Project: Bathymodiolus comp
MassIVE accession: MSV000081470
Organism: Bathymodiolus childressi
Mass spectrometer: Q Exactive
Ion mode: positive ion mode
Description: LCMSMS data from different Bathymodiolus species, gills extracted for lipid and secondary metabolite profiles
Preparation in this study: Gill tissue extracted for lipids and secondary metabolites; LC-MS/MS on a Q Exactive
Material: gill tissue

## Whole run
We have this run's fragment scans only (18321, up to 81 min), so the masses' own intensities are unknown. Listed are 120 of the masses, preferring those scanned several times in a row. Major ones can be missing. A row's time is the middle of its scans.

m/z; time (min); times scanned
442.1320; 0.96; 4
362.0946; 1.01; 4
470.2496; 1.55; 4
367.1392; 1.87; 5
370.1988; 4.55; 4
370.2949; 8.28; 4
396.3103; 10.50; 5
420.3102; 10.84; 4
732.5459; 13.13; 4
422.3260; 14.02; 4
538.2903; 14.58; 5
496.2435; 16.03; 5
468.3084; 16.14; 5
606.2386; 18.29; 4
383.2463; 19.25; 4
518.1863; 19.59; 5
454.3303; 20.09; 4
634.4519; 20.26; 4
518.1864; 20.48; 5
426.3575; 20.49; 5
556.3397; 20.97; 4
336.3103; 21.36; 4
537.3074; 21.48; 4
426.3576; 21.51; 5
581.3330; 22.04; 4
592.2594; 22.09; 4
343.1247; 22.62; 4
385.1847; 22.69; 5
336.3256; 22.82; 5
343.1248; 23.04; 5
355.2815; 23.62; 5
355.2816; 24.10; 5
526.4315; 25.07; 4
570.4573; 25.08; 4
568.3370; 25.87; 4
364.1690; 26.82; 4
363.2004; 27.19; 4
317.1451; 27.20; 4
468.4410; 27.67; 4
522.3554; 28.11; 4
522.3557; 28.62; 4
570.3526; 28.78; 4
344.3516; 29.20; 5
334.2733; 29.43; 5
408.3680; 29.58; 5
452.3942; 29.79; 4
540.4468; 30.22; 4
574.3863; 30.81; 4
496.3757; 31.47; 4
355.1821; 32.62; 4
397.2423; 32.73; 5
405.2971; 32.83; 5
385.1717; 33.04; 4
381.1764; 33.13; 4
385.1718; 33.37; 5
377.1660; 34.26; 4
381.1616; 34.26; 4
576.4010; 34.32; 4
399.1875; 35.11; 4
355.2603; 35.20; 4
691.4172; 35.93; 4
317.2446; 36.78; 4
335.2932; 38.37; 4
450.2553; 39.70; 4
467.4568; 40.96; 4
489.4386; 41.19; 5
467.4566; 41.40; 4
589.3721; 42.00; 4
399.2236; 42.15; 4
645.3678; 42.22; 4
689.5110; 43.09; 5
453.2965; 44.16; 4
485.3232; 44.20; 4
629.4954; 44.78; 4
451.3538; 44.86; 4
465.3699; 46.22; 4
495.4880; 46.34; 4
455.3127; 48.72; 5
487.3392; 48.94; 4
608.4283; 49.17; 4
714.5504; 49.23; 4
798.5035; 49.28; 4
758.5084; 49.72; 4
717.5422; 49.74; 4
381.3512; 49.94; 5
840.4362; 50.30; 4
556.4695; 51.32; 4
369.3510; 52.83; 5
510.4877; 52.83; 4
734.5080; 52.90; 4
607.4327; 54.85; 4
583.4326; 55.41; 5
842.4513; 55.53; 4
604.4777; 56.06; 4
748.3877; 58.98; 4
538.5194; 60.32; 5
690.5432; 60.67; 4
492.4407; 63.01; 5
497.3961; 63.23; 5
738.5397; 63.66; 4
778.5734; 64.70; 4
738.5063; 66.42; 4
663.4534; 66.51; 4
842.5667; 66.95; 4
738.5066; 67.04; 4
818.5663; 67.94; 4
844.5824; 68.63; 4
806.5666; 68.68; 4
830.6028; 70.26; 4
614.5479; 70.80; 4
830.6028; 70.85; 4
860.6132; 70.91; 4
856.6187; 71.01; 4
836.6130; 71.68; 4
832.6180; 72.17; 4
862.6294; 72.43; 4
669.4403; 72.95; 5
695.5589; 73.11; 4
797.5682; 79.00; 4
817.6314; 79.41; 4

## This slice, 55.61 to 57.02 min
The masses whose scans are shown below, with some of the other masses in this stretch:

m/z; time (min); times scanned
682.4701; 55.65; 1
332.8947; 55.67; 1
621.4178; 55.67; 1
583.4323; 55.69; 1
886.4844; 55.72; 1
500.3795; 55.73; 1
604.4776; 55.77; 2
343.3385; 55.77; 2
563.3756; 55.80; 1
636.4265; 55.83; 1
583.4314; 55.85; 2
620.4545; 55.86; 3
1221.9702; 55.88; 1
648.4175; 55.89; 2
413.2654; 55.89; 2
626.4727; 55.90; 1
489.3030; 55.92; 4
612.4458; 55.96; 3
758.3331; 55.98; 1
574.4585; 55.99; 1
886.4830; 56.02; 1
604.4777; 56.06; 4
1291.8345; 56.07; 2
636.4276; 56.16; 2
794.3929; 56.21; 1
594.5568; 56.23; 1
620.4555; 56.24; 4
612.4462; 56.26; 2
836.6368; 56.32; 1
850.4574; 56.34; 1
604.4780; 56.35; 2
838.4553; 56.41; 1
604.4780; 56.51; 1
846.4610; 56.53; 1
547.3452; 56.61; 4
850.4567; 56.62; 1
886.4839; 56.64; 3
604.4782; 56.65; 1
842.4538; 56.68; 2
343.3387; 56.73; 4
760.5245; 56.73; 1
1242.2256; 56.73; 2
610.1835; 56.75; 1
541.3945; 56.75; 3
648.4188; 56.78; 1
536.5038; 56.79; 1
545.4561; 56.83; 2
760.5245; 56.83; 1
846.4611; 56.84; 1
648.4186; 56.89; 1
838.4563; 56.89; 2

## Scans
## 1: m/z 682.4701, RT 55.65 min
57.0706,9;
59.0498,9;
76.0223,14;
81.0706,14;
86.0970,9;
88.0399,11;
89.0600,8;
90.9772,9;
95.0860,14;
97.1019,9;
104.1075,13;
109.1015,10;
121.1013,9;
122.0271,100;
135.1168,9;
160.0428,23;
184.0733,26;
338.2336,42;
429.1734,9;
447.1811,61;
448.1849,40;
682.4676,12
Small ions: 135.1168 C10H15+, 121.1013 C9H13+, 109.1015 C8H13+, 104.1075 C5H14NO+, 97.1019 C7H13+, 95.0860 C7H11+, 89.0600 C4H9O2+, 88.0399 C3H6NO2+, 86.0970 C5H12N+, 81.0706 C6H9+, 59.0498 C3H7O+. No confident formula. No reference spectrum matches.

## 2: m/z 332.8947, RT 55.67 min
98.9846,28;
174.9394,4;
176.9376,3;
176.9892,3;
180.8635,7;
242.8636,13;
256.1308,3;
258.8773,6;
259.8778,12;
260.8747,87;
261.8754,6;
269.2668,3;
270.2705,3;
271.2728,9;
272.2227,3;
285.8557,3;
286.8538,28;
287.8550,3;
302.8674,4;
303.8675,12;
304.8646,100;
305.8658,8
Likely inorganic or metal-containing ion.

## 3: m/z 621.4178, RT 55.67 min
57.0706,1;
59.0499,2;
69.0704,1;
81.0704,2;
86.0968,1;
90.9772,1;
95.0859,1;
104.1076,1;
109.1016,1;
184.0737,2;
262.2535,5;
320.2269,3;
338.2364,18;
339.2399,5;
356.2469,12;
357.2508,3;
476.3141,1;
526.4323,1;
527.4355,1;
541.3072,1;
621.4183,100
Ion formula C30H62NaO11+; adduct and structure open. This ion alone may not settle the call.

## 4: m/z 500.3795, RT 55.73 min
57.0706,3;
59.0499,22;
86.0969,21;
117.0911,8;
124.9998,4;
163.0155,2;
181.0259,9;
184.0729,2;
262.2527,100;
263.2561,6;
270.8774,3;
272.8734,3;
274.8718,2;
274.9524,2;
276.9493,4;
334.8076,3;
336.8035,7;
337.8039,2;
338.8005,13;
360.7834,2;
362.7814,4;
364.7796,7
Tentative composition C24H54NO9+.
Peak formulas, by exact mass: 262.2527: C18H32N+ | 117.0911: C6H13O2+ | 59.0499: C3H7O+

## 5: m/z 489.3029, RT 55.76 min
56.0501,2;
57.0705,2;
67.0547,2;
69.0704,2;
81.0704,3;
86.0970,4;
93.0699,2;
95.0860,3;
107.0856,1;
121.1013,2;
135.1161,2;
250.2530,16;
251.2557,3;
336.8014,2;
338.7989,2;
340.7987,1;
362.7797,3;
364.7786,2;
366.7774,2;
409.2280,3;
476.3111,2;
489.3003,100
Small ions: 121.1013 C9H13+, 107.0856 C8H11+, 95.0860 C7H11+, 93.0699 C7H9+, 86.0970 C5H12N+, 81.0704 C6H9+, 69.0704 C5H9+, 67.0547 C5H7+, 57.0705 C4H9+, 56.0501 C3H6N+. No confident formula. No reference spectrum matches.

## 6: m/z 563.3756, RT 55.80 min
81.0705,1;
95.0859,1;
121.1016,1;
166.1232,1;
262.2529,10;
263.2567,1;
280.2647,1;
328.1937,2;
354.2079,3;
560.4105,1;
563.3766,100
Ion formula C27H56NaO10+; adduct and structure open. This ion alone may not settle the call.

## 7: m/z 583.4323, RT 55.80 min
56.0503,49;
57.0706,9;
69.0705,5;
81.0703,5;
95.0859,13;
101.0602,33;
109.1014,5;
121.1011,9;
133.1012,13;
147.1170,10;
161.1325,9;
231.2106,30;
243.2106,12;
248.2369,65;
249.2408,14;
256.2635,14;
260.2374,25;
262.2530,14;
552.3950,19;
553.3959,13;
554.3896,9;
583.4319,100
Small ions: 161.1325 C12H17+, 147.1170 C11H15+, 133.1012 C10H13+, 121.1011 C9H13+, 109.1014 C8H13+, 101.0602 C5H9O2+, 95.0859 C7H11+, 81.0703 C6H9+, 69.0705 C5H9+, 57.0706 C4H9+. No confident formula. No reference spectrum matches.

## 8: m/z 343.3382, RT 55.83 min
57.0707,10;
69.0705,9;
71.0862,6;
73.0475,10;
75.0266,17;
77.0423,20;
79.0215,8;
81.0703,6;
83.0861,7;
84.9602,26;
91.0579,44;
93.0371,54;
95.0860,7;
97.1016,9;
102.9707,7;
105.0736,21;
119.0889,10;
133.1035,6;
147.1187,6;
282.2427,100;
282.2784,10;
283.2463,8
Small ions: 97.1016 C7H13+, 95.0860 C7H11+, 83.0861 C6H11+, 81.0703 C6H9+, 71.0862 C5H11+, 69.0705 C5H9+. No confident formula. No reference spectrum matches.

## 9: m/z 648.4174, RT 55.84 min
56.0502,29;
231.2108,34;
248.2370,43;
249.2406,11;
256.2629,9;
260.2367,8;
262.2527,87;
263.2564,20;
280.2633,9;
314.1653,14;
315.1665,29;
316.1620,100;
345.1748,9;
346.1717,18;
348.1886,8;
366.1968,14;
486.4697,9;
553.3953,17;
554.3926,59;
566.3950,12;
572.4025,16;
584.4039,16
Mass differences fit CH2O2 + H2O to 584.4039. No confident formula. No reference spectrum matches.

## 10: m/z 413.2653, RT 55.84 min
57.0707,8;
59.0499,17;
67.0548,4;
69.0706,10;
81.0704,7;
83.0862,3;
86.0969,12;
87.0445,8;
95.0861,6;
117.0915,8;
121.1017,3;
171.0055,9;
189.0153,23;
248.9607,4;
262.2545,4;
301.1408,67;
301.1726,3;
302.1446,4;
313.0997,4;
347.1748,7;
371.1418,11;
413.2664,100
Small ions: 121.1017 C9H13+, 117.0915 C6H13O2+, 95.0861 C7H11+, 87.0445 C4H7O2+, 86.0969 C5H12N+, 81.0704 C6H9+, 69.0706 C5H9+, 67.0548 C5H7+, 59.0499 C3H7O+. Possible markers: 86.0969 (leucine or isoleucine immonium). No confident formula. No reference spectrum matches.

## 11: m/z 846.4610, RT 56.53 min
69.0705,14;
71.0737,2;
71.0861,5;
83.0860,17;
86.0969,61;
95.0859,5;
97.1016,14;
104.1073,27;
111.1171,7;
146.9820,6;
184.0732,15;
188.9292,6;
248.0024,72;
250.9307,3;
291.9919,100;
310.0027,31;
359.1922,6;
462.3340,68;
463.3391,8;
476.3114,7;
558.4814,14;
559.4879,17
Small ions: 111.1171 C8H15+, 104.1073 C5H14NO+, 97.1016 C7H13+, 86.0969 C5H12N+, 83.0860 C6H11+, 71.0861 C5H11+, 69.0705 C5H9+. Possible markers: 104.1073 (choline). No confident formula. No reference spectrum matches.

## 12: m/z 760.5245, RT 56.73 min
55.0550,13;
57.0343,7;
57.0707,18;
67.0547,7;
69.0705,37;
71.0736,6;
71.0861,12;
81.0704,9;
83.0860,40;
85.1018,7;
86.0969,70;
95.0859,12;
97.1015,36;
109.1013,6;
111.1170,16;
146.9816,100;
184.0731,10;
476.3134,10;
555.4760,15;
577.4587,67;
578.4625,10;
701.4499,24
C42H76NNaO7P+; most likely C42H76NO7P as [M+Na]+. No structure assigned. Likely class: Glycerophospholipids.
Peak formulas, by exact mass: 555.4760: C35H64NaO3+ | 146.9816: C2H5NaO4P+ | 111.1170: C8H15+ | 109.1013: C8H13+ | 97.1015: C7H13+ | 95.0859: C7H11+ | 86.0969: C5H12N+ | 85.1018: C6H13+ | 83.0860: C6H11+ | 81.0704: C6H9+ | 71.0861: C5H11+ | 69.0705: C5H9+ | 67.0547: C5H7+ | 57.0707: C4H9+ | 57.0343: C3H5O+ | 55.0550: C4H7+

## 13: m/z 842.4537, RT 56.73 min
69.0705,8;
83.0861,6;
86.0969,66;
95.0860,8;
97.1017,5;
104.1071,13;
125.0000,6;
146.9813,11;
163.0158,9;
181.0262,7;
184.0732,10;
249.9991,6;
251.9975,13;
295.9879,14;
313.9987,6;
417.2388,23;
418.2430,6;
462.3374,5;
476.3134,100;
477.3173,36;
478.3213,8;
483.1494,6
Small ions: 104.1071 C5H14NO+, 97.1017 C7H13+, 95.0860 C7H11+, 86.0969 C5H12N+, 83.0861 C6H11+, 69.0705 C5H9+. No confident formula. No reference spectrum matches.

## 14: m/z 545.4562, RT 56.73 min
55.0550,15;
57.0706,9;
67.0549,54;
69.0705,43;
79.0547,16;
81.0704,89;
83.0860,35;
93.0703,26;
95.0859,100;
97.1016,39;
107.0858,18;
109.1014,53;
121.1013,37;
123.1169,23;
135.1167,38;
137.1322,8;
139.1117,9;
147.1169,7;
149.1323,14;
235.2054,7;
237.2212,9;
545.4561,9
Tentative composition C35H61O4+.
Peak formulas, by exact mass: 545.4561: C35H61O4+ (precursor) | 237.2212: C16H29O+ | 235.2054: C16H27O+ | 149.1323: C11H17+ | 147.1169: C11H15+ | 139.1117: C9H15O+ | 137.1322: C10H17+ | 135.1167: C10H15+ | 123.1169: C9H15+ | 121.1013: C9H13+ | 109.1014: C8H13+ | 107.0858: C8H11+ | 97.1016: C7H13+ | 95.0859: C7H11+ | 93.0703: C7H9+ | 83.0860: C6H11+ | 81.0704: C6H9+ | 79.0547: C6H7+ | 69.0705: C5H9+ | 67.0549: C5H7+ | 57.0706: C4H9+ | 55.0550: C4H7+

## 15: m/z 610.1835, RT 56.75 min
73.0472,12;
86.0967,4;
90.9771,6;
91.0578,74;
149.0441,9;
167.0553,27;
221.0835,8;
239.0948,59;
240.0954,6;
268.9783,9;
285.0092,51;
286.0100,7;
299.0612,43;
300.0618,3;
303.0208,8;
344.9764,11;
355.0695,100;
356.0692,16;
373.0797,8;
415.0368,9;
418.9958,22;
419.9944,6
Likely siloxane background ion.

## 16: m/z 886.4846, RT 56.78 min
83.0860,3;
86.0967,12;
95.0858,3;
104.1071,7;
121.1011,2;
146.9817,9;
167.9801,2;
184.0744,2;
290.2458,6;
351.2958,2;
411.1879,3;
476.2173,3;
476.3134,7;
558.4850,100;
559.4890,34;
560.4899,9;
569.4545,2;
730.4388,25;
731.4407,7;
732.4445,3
Small ions: 104.1071 C5H14NO+, 86.0967 C5H12N+. No confident formula. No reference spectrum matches.

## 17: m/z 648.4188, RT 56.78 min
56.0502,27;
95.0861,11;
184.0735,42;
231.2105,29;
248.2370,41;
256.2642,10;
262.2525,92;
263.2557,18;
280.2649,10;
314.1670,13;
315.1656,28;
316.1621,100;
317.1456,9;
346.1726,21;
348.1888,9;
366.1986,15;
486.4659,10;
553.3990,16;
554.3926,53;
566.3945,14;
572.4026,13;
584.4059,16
Mass differences fit CH2O2 + H2O to 584.4059. Small ions: 95.0861 C7H11+. No confident formula. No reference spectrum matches.

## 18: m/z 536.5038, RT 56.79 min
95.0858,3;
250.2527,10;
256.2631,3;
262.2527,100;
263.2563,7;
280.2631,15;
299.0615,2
A weak lead: Cer 34:2;O2, C34H65NO3, [M+H]+.
Peak formulas, by exact mass: 262.2527: C18H32N+ | 250.2527: C17H32N+

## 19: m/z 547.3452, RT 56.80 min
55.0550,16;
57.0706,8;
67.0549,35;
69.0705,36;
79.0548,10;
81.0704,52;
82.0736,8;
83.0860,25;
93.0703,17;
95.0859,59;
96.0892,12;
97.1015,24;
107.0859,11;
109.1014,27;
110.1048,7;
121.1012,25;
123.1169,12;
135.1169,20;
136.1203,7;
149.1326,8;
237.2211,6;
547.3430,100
Small ions: 149.1326 C11H17+, 135.1169 C10H15+, 123.1169 C9H15+, 121.1012 C9H13+, 109.1014 C8H13+, 107.0859 C8H11+, 97.1015 C7H13+, 95.0859 C7H11+, 93.0703 C7H9+, 83.0860 C6H11+, 81.0704 C6H9+, 79.0548 C6H7+, 69.0705 C5H9+, 67.0549 C5H7+, 57.0706 C4H9+. Tentative formulas, best first: C32H51O5S+, score 0.36; C26H52NaO10+, score 0.13. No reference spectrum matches.

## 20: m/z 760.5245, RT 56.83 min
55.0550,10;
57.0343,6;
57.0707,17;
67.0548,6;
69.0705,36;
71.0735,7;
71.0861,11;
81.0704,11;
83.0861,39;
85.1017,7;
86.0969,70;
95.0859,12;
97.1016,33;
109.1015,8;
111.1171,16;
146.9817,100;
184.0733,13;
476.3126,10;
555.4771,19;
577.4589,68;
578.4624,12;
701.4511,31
C42H76NNaO7P+; most likely C42H76NO7P as [M+Na]+. No structure assigned. Likely class: Glycerophospholipids.
Peak formulas, by exact mass: 701.4511: C39H67NaO7P+ | 476.3126: C22H48NNaO6P+ | 146.9817: C2H5NaO4P+ | 111.1171: C8H15+ | 109.1015: C8H13+ | 97.1016: C7H13+ | 95.0859: C7H11+ | 86.0969: C5H12N+ | 85.1017: C6H13+ | 83.0861: C6H11+ | 81.0704: C6H9+ | 71.0861: C5H11+ | 69.0705: C5H9+ | 67.0548: C5H7+ | 57.0707: C4H9+ | 57.0343: C3H5O+ | 55.0550: C4H7+

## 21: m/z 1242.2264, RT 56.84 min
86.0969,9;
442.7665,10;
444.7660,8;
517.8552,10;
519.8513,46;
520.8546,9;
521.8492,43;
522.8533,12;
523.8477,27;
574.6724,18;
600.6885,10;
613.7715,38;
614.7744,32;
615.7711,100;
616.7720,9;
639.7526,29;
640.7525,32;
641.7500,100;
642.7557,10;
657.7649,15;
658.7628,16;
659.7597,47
Small ions: 86.0969 C5H12N+. No confident formula. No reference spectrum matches.

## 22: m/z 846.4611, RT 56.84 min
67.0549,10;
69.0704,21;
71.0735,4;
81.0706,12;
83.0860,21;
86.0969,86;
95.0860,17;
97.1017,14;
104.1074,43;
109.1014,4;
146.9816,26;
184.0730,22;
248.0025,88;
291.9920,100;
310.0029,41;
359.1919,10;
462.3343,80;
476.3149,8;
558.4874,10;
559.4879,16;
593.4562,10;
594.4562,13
Small ions: 104.1074 C5H14NO+, 97.1017 C7H13+, 95.0860 C7H11+, 86.0969 C5H12N+, 83.0860 C6H11+, 81.0706 C6H9+, 69.0704 C5H9+, 67.0549 C5H7+. Possible markers: 104.1074 (choline). No confident formula. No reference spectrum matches.

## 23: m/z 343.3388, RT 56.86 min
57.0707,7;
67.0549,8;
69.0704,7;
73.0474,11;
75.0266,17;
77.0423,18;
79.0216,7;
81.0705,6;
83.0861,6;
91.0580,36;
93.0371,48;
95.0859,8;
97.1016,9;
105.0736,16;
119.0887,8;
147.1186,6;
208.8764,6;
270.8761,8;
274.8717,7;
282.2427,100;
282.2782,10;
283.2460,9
Small ions: 97.1016 C7H13+, 95.0859 C7H11+, 83.0861 C6H11+, 81.0705 C6H9+, 69.0704 C5H9+, 67.0549 C5H7+. No confident formula. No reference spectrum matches.

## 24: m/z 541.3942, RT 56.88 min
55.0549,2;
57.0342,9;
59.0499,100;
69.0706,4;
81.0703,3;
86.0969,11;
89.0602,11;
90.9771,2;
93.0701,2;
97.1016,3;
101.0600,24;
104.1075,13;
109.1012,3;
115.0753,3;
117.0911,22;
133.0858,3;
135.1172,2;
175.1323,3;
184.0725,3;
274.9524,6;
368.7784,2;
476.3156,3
Small ions: 117.0911 C6H13O2+, 104.1075 C5H14NO+, 101.0600 C5H9O2+, 89.0602 C4H9O2+, 86.0969 C5H12N+, 59.0499 C3H7O+, 57.0342 C3H5O+. No confident formula. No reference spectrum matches.

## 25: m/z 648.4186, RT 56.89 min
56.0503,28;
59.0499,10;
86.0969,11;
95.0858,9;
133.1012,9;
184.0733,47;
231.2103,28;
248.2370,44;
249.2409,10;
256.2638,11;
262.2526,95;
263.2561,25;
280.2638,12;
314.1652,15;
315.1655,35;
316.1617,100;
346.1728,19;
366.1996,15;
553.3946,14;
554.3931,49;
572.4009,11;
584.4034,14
Mass differences fit CH2O2 + H2O to 584.4034. Small ions: 133.1012 C10H13+, 95.0858 C7H11+, 86.0969 C5H12N+. No confident formula. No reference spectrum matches.

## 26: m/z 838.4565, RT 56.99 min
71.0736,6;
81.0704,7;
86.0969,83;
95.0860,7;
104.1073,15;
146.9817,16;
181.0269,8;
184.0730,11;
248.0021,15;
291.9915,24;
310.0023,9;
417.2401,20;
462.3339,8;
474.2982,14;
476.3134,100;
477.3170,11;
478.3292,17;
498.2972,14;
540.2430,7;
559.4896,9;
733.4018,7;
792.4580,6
Small ions: 104.1073 C5H14NO+, 95.0860 C7H11+, 86.0969 C5H12N+, 81.0704 C6H9+. No confident formula. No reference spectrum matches.

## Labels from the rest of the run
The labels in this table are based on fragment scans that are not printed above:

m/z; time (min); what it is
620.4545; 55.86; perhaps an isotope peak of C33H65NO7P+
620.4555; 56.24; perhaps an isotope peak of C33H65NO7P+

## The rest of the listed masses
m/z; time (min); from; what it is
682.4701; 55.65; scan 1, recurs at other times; unknown (perhaps background, or a peak's tail)
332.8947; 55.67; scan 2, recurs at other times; probably an inorganic or metal-containing ion (perhaps background, or a peak's tail)
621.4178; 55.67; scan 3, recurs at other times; probably C30H62NaO11+ (perhaps background, or a peak's tail)
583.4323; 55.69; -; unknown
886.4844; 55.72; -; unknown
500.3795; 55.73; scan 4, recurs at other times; tentatively C24H54NO9+ (perhaps background, or a peak's tail)
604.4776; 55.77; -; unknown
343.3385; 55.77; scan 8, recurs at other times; unknown (perhaps background, or a peak's tail)
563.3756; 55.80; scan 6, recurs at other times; probably C27H56NaO10+ (perhaps background, or a peak's tail)
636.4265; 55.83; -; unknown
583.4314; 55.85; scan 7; unknown
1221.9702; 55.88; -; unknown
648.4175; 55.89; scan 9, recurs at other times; unknown (perhaps background, or a peak's tail)
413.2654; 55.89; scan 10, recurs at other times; unknown (perhaps background, or a peak's tail)
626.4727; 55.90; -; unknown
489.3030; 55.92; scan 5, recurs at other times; unknown (perhaps background, or a peak's tail)
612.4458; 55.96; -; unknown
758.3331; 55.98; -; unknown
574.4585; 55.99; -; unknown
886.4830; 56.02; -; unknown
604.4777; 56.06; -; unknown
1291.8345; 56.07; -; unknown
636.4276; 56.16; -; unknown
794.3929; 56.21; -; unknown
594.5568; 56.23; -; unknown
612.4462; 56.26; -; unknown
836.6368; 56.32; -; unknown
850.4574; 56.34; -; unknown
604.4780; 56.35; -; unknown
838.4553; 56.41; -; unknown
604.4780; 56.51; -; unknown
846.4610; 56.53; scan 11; unknown
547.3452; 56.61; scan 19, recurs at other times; unknown (perhaps background, or a peak's tail)
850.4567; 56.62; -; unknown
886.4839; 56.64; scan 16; unknown
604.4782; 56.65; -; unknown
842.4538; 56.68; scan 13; unknown
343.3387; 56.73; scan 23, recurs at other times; unknown (perhaps background, or a peak's tail)
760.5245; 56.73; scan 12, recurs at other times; probably C42H76NO7P [M+Na]+ (perhaps background, or a peak's tail)
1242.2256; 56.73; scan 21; unknown
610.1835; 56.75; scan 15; probably a siloxane background ion
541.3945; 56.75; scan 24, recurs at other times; unknown (perhaps background, or a peak's tail)
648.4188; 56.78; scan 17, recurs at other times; unknown (perhaps background, or a peak's tail)
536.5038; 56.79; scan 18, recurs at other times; tentatively Cer 34:2;O2, C34H65NO3 [M+H]+ (perhaps background, or a peak's tail)
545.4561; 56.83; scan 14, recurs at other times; tentatively C35H61O4+ (perhaps background, or a peak's tail)
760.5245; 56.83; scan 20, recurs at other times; probably C42H76NO7P [M+Na]+ (perhaps background, or a peak's tail)
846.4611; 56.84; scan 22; unknown
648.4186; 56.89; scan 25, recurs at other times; unknown (perhaps background, or a peak's tail)
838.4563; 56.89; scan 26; unknown